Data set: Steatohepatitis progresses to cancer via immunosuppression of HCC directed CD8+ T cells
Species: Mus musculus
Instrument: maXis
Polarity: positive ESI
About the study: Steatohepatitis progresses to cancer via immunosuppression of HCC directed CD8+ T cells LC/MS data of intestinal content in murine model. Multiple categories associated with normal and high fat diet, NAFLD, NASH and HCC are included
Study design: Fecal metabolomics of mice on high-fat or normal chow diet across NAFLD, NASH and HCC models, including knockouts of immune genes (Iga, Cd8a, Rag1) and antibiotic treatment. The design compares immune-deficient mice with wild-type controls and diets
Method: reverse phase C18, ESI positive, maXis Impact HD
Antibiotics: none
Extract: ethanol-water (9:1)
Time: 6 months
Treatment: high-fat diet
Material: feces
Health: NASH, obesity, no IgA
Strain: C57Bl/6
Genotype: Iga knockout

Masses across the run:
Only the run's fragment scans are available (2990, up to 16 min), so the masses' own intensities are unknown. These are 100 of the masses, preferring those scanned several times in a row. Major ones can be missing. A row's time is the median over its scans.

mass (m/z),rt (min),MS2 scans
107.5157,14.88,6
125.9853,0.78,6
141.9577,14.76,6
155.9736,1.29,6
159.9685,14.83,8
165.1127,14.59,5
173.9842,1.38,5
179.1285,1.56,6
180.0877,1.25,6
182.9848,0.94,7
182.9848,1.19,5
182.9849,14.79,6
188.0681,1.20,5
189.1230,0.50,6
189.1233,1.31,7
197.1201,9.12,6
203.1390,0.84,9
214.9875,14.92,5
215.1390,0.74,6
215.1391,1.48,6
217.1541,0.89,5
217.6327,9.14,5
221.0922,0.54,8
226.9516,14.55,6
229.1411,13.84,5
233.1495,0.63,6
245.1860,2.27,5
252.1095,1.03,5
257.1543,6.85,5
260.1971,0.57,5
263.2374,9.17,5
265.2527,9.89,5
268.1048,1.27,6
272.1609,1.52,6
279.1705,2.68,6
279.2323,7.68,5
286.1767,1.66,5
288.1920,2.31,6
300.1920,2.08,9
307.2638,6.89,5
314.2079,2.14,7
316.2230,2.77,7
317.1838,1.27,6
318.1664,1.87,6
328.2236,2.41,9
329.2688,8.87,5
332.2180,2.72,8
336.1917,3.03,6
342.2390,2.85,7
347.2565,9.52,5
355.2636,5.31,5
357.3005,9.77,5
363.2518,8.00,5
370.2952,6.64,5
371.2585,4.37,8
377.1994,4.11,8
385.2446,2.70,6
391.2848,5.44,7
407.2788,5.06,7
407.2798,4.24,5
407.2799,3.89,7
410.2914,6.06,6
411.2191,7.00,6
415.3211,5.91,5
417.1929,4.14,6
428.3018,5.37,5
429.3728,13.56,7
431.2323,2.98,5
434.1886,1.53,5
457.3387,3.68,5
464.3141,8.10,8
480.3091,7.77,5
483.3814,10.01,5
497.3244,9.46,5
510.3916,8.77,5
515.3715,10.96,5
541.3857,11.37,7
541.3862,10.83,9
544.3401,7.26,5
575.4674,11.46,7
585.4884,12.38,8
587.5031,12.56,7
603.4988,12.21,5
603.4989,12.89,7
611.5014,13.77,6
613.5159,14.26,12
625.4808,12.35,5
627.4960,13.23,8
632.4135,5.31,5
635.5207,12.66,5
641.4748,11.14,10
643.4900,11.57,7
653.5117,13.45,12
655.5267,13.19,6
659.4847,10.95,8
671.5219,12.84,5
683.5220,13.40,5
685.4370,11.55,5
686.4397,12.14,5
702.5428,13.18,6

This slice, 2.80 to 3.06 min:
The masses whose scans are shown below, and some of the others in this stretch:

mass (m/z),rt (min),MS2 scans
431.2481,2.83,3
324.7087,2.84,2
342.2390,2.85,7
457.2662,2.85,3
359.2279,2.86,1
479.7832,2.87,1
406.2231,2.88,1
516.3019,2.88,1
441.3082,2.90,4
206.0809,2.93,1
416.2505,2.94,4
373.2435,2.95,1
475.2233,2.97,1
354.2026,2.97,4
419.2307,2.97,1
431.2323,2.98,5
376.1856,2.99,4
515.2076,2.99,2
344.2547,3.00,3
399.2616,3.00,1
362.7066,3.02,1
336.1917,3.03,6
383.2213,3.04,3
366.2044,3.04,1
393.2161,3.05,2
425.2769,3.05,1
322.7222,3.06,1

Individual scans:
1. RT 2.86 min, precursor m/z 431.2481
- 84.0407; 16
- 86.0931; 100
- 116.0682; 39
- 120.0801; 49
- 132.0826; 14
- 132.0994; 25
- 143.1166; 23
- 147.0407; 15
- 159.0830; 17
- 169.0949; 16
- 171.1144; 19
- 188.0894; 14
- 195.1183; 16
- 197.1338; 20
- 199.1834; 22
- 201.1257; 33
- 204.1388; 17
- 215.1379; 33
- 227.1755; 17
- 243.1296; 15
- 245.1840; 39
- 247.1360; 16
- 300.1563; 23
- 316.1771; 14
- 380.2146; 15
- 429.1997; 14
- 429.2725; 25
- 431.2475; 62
Best ion formula, uncertain: C19H35N4O7+. This scan alone may not settle the call.

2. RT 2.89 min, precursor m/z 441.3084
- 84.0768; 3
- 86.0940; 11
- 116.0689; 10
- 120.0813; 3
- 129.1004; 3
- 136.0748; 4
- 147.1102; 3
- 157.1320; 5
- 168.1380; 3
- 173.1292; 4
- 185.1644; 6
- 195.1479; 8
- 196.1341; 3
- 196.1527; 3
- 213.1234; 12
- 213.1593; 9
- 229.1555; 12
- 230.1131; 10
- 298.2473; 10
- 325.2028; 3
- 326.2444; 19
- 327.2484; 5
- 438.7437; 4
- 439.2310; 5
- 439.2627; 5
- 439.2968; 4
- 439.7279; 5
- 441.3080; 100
C22H41N4O5+; most likely C22H40N4O5 as [M+H]+. No structure assigned. This scan alone may not settle the call. Estimated probability 0.88.
Assigned peaks:
441.3080 C22H41N4O5+ precursor
298.2473 C16H32N3O2+
230.1131 C9H16N3O4+
213.1593 C11H21N2O2+
213.1234 C10H17N2O3+
195.1479 C11H19N2O+
185.1644 C10H21N2O+
168.1380 C10H18NO+
136.0748 C8H10NO+
120.0813 C8H10N+

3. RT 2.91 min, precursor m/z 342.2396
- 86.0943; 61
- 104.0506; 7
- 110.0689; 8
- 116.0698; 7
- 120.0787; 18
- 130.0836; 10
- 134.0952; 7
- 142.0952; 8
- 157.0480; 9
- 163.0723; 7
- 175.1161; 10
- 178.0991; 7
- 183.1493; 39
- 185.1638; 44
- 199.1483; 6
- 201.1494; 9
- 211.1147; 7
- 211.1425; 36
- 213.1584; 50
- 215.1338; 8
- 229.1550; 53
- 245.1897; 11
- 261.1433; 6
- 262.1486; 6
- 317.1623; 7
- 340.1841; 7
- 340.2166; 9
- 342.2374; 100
C17H32N3O4+; most likely C17H31N3O4 as [M+H]+. No structure assigned. Estimated probability 0.80. Class: Carboxylic acids and derivatives.
Ranked candidates for C17H31N3O4 [M+H]+:
diprotin A, CCC(C)C(N)C(=O)N1CCCC1C(=O)NC(C(=O)O)C(C)CC (17%)
Pro-Ile-Ile, CCC(C)C(NC(=O)C(NC(=O)C1CCCN1)C(C)CC)C(=O)O (12%)
Leu-Pro-Ile, CCC(C)C(NC(=O)C1CCCN1C(=O)C(N)CC(C)C)C(=O)O (7%)
Leu-Pro-Leu, CC(C)CC(N)C(=O)N1CCCC1C(=O)NC(CC(C)C)C(=O)O (4%)
not listed (60%)
Assigned peaks:
342.2374 C17H32N3O4+ precursor
229.1550 C11H21N2O3+
213.1584 C11H21N2O2+
211.1425 C11H19N2O2+
199.1483 C15H19+
185.1638 C10H21N2O+
183.1493 C10H19N2O+
178.0991 C11H14O2+•
157.0480 C5H7N3O3+•
134.0952 C9H12N+
116.0698 C5H10NO2+

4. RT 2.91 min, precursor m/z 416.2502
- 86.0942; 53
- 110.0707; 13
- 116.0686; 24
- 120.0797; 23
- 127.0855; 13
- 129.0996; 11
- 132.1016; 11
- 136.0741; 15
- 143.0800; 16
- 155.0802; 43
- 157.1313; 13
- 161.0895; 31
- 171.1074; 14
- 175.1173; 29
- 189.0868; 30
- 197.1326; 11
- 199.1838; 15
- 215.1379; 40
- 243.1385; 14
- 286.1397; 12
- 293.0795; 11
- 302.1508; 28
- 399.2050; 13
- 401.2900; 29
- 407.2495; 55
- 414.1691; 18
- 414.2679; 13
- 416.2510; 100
By mass alone: 132.1016 C6H14NO2+, 120.0797 C8H10N+, 110.0707 C5H8N3+. Often a marker: 120.0797 (phenylalanine immonium), 110.0707 (histidine immonium); isomers are possible.

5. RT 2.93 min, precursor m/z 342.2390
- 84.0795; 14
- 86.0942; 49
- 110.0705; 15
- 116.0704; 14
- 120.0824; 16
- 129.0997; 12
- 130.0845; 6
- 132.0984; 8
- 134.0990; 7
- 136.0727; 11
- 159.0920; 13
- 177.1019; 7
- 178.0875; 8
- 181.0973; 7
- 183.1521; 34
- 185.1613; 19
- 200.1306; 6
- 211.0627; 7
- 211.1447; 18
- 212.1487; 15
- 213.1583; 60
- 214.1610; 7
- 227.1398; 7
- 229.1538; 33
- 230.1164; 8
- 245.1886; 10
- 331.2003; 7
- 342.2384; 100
C17H32N3O4+; most likely C17H31N3O4 as [M+H]+. No structure assigned.

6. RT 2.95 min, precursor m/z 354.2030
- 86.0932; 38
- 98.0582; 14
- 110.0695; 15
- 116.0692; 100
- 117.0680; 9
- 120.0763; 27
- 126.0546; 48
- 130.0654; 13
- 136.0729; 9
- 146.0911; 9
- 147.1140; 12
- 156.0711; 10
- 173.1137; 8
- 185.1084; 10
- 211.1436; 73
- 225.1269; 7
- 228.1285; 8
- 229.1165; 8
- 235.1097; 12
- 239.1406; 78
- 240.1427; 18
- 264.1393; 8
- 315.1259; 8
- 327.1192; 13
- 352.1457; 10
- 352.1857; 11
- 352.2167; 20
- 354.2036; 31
Best ion formula, uncertain: C17H28N3O5+. Another ion of the same compound would help confirm this.

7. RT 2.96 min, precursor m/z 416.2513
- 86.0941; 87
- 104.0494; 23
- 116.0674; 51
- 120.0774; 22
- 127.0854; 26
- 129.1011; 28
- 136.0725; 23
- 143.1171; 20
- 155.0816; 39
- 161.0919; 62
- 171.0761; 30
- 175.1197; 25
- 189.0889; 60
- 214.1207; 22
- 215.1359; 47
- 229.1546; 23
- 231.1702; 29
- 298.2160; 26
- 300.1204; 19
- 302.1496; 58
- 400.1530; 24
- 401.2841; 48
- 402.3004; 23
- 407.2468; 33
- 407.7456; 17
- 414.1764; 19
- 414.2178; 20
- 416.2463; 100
By mass alone: 171.0761 C7H11N2O3+, 161.0919 C6H13N2O3+, 104.0494 C7H6N+.

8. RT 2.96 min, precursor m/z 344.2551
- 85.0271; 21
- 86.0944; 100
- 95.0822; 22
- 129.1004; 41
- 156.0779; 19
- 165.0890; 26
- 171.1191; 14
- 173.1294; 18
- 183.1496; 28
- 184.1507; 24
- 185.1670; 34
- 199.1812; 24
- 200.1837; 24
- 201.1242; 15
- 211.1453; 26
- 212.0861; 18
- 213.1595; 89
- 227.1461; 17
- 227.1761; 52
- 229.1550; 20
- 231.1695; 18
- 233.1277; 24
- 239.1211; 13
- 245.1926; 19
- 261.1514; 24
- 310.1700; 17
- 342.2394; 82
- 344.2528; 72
Composition C17H34N3O4+; not identified further. This scan alone may not settle the call.

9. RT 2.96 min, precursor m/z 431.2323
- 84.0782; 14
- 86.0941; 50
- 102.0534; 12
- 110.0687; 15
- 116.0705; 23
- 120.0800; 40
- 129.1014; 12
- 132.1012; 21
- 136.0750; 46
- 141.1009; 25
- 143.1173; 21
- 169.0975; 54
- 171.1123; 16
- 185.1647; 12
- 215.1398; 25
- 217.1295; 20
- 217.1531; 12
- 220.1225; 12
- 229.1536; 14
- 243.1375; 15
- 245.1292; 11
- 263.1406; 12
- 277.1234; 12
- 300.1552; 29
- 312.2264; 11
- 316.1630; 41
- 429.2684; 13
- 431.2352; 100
By mass alone: 171.1123 C8H15N2O2+, 120.0800 C8H10N+, 116.0705 C5H10NO2+. Often a marker: 120.0800 (phenylalanine immonium); isomers are possible.

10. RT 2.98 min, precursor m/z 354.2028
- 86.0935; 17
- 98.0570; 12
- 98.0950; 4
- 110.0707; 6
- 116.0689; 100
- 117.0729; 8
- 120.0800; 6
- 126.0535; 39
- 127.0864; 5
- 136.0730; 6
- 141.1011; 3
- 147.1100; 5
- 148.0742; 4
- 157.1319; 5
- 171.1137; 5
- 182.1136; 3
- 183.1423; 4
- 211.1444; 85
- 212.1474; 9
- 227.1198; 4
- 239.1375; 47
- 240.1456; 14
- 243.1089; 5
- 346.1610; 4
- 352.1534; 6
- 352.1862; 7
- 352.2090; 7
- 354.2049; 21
Best ion formula, uncertain: C17H28N3O5+. This scan alone may not settle the call.

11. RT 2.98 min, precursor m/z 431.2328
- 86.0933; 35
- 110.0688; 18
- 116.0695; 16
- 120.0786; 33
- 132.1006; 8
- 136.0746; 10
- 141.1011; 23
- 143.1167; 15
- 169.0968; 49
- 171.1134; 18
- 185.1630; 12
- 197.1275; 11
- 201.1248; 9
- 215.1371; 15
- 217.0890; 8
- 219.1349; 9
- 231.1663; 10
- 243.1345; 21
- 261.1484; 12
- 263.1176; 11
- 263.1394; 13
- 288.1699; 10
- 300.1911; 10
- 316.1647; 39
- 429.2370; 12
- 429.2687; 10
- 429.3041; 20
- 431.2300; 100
By mass alone: 169.0968 C8H13N2O2+, 116.0695 C5H10NO2+.

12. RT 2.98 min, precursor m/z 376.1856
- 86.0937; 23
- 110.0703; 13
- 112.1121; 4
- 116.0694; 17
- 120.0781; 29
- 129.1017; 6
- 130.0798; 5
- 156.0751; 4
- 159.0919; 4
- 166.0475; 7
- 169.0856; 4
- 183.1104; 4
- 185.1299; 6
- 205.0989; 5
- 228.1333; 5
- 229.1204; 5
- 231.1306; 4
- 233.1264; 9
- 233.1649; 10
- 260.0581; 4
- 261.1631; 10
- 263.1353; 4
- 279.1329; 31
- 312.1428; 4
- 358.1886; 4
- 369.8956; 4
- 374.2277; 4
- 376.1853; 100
Best ion formula, uncertain: C19H26N3O5+. This scan alone may not settle the call.

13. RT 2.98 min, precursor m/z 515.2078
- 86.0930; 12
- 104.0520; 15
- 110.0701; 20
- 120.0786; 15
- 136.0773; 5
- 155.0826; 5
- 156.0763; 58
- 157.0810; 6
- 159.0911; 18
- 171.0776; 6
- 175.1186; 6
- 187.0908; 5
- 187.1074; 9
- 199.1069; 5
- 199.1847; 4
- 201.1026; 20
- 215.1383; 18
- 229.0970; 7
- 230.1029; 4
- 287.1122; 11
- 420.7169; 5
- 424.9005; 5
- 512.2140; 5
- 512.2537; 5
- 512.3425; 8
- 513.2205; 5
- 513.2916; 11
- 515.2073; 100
By mass alone: 159.0911 C10H11N2+, 156.0763 C6H10N3O2+. Often a marker: 159.0911 (tryptophan immonium); isomers are possible.

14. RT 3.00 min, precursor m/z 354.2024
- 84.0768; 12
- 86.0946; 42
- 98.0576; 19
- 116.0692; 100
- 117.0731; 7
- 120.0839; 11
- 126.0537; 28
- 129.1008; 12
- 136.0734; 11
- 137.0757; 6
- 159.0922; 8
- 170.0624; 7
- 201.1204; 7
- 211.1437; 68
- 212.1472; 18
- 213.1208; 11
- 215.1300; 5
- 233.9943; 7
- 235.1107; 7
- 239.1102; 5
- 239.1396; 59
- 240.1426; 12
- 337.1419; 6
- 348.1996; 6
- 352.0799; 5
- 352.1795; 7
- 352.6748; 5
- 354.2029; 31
Best ion formula, uncertain: C17H28N3O5+. Another ion of the same compound would help confirm this.

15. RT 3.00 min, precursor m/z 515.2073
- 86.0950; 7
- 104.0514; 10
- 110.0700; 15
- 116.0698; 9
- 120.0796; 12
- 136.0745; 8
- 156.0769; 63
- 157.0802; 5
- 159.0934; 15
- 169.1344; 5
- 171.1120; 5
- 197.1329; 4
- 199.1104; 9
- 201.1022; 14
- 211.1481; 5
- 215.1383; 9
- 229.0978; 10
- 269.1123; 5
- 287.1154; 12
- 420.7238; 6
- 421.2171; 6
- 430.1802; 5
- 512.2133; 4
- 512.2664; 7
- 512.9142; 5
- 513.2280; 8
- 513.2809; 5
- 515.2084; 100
Best ion formula, uncertain: C24H31N6O5S+. Estimated probability 0.59.
Assigned peaks:
515.2084 C24H31N6O5S+ precursor
430.1802 C22H28N3O4S+ (C2H3N3O lost)
287.1154 C11H19N4O3S+
269.1123 C12H17N2O5+
229.0978 C8H15N5OS+•
215.1383 C10H19N2O3+
211.1481 C16H19+
201.1022 C12H13N2O+
199.1104 C14H15O+
171.1120 C8H15N2O2+
156.0769 C6H10N3O2+
136.0745 C8H10NO+
120.0796 C8H10N+
116.0698 C5H10NO2+
110.0700 C5H8N3+

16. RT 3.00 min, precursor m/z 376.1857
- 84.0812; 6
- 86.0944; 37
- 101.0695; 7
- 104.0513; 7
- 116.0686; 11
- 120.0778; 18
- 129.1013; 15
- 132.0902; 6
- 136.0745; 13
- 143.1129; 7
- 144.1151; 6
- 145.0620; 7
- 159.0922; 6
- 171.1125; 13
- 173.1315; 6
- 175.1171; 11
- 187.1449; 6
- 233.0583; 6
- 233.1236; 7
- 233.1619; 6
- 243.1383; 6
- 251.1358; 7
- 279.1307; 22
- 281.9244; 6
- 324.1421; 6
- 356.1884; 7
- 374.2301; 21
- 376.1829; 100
By mass alone: 173.1315 C13H17+, 171.1125 C8H15N2O2+, 84.0812 C5H10N+. Often a marker: 84.0812 (lysine or pipecolate immonium); isomers are possible.

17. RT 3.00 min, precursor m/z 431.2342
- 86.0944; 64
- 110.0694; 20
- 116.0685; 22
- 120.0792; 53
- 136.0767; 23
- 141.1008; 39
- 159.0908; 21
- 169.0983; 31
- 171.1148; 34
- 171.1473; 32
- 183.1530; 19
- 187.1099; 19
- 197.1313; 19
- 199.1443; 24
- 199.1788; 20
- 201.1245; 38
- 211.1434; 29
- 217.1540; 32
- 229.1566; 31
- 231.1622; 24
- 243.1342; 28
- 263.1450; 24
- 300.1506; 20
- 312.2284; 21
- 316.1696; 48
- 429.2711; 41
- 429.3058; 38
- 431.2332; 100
By mass alone: 159.0908 C10H11N2+. Often a marker: 159.0908 (tryptophan immonium); isomers are possible.

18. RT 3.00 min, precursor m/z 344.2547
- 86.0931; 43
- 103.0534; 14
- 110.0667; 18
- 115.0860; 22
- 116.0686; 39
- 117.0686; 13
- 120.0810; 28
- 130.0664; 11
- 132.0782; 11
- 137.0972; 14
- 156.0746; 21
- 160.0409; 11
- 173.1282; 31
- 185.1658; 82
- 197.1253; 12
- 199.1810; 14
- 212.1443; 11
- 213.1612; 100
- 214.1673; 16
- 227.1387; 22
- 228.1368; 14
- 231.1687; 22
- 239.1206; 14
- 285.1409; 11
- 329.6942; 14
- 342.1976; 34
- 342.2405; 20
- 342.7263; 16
By mass alone: 173.1282 C8H17N2O2+, 120.0810 C8H10N+, 115.0860 C5H11N2O+, 103.0534 C8H7+. Often a marker: 120.0810 (phenylalanine immonium); isomers are possible.

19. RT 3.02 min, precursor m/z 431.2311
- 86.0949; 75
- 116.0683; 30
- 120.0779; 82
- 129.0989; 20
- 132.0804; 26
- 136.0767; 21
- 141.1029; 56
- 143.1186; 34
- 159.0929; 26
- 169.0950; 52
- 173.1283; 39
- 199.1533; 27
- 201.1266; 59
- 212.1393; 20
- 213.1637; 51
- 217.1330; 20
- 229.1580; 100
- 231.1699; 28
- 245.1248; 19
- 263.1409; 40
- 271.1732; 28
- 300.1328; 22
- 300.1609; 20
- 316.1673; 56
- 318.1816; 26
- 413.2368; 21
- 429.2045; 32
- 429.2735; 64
C22H31N4O5+; most likely C22H30N4O5 as [M+H]+. No structure assigned. This scan alone may not settle the call. Estimated probability 0.80.
Ranked candidates for C22H30N4O5 [M+H]+:
CC(N)C(=O)N1CCCC1C(=O)NC(Cc1ccccc1)C(=O)N1CCCC1C(=O)O (in silico) (7%)
CC(NC(=O)C1CCCN1)C(=O)NC(Cc1ccccc1)C(=O)N1CCCC1C(=O)O (in silico) (3%)
not listed (90%)
Assigned peaks:
300.1609 C21H20N2+•
300.1328 C16H18N3O3+
263.1409 C17H17N3+•
231.1699 C11H23N2O3+
229.1580 C16H21O+
217.1330 C13H17N2O+
213.1637 C16H21+
212.1393 C10H18N3O2+
201.1266 C14H17O+
173.1283 C8H17N2O2+
132.0804 C9H10N+

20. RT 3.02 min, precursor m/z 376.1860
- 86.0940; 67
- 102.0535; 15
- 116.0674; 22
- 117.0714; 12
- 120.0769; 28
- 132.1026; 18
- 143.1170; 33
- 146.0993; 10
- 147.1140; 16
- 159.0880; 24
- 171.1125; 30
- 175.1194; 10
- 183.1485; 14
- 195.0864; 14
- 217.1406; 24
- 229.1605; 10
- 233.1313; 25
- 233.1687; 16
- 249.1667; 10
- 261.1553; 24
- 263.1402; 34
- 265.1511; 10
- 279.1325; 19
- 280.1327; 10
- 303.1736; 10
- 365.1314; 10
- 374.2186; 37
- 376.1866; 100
Best ion formula, uncertain: C19H26N3O5+. This scan alone may not settle the call.

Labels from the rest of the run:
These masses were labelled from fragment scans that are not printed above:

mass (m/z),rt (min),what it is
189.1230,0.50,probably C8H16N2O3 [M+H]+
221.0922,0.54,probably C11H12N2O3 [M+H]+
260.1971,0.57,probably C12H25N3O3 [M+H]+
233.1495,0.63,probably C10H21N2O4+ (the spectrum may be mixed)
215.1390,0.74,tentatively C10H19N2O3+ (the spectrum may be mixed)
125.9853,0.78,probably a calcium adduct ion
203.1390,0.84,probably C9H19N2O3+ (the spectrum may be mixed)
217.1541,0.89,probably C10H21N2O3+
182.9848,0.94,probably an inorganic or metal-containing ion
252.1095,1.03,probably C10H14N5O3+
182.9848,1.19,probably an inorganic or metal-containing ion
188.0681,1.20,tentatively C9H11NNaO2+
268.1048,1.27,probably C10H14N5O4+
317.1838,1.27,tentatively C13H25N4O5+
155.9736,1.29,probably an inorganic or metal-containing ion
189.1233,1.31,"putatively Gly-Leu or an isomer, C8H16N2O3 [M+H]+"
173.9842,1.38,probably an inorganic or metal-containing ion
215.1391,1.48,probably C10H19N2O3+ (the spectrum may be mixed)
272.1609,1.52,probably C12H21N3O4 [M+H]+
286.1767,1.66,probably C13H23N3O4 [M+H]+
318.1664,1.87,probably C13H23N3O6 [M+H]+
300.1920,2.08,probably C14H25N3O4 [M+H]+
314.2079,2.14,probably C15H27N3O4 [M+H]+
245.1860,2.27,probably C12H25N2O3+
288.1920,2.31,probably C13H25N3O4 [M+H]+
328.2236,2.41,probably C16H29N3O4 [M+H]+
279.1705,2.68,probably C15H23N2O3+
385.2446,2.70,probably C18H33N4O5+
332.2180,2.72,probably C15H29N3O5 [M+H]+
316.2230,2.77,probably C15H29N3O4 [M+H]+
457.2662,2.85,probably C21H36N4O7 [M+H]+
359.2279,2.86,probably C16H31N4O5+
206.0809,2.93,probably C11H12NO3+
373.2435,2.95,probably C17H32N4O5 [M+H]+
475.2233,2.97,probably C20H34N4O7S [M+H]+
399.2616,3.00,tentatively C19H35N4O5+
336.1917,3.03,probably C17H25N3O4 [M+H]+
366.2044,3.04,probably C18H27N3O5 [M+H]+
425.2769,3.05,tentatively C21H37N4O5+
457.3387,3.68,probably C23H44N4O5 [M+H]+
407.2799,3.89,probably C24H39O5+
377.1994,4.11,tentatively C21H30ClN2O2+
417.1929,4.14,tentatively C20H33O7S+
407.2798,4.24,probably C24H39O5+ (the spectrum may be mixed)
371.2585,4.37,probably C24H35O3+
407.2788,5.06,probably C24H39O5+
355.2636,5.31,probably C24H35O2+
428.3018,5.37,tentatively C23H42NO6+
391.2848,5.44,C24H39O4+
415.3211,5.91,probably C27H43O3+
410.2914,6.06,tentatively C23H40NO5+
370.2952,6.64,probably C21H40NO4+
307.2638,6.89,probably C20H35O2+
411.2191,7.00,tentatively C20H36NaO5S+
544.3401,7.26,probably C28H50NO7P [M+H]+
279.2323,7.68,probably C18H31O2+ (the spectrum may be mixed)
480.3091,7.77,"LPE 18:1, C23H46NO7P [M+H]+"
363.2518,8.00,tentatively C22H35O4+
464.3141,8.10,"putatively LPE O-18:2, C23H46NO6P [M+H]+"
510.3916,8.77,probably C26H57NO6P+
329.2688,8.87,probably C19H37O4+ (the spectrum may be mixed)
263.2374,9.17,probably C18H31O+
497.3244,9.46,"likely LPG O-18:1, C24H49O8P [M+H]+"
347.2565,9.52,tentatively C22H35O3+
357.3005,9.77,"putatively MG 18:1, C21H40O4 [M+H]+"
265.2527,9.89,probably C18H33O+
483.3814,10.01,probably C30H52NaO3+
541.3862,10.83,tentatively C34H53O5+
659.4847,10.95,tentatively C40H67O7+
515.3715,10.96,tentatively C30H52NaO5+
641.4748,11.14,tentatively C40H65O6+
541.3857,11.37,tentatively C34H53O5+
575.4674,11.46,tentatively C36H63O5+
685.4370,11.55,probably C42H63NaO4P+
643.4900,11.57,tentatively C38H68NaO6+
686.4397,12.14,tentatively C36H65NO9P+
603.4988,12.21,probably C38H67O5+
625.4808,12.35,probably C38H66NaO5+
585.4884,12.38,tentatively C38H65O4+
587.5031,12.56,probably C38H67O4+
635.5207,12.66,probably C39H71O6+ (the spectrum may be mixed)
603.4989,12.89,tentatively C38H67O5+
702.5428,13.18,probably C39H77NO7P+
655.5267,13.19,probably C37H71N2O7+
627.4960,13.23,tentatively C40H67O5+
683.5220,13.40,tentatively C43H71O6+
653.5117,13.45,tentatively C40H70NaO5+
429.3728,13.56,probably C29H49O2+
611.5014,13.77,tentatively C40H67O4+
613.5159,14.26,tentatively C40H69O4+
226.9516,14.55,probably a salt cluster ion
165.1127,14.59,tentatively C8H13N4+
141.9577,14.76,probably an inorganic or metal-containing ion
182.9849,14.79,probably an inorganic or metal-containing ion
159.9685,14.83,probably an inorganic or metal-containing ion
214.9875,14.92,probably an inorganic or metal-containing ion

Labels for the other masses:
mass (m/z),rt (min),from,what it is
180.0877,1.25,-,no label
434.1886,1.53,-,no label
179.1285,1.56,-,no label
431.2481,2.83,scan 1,tentatively C19H35N4O7+
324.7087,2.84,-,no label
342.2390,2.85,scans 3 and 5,probably C17H31N3O4 [M+H]+
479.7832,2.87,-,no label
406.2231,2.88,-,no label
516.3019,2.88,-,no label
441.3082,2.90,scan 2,probably C22H40N4O5 [M+H]+
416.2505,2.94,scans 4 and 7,no label
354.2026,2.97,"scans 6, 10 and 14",tentatively C17H28N3O5+
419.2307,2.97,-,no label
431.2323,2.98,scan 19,probably C22H30N4O5 [M+H]+
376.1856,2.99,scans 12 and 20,tentatively C19H26N3O5+
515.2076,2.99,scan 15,tentatively C24H31N6O5S+
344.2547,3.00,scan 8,probably C17H34N3O4+
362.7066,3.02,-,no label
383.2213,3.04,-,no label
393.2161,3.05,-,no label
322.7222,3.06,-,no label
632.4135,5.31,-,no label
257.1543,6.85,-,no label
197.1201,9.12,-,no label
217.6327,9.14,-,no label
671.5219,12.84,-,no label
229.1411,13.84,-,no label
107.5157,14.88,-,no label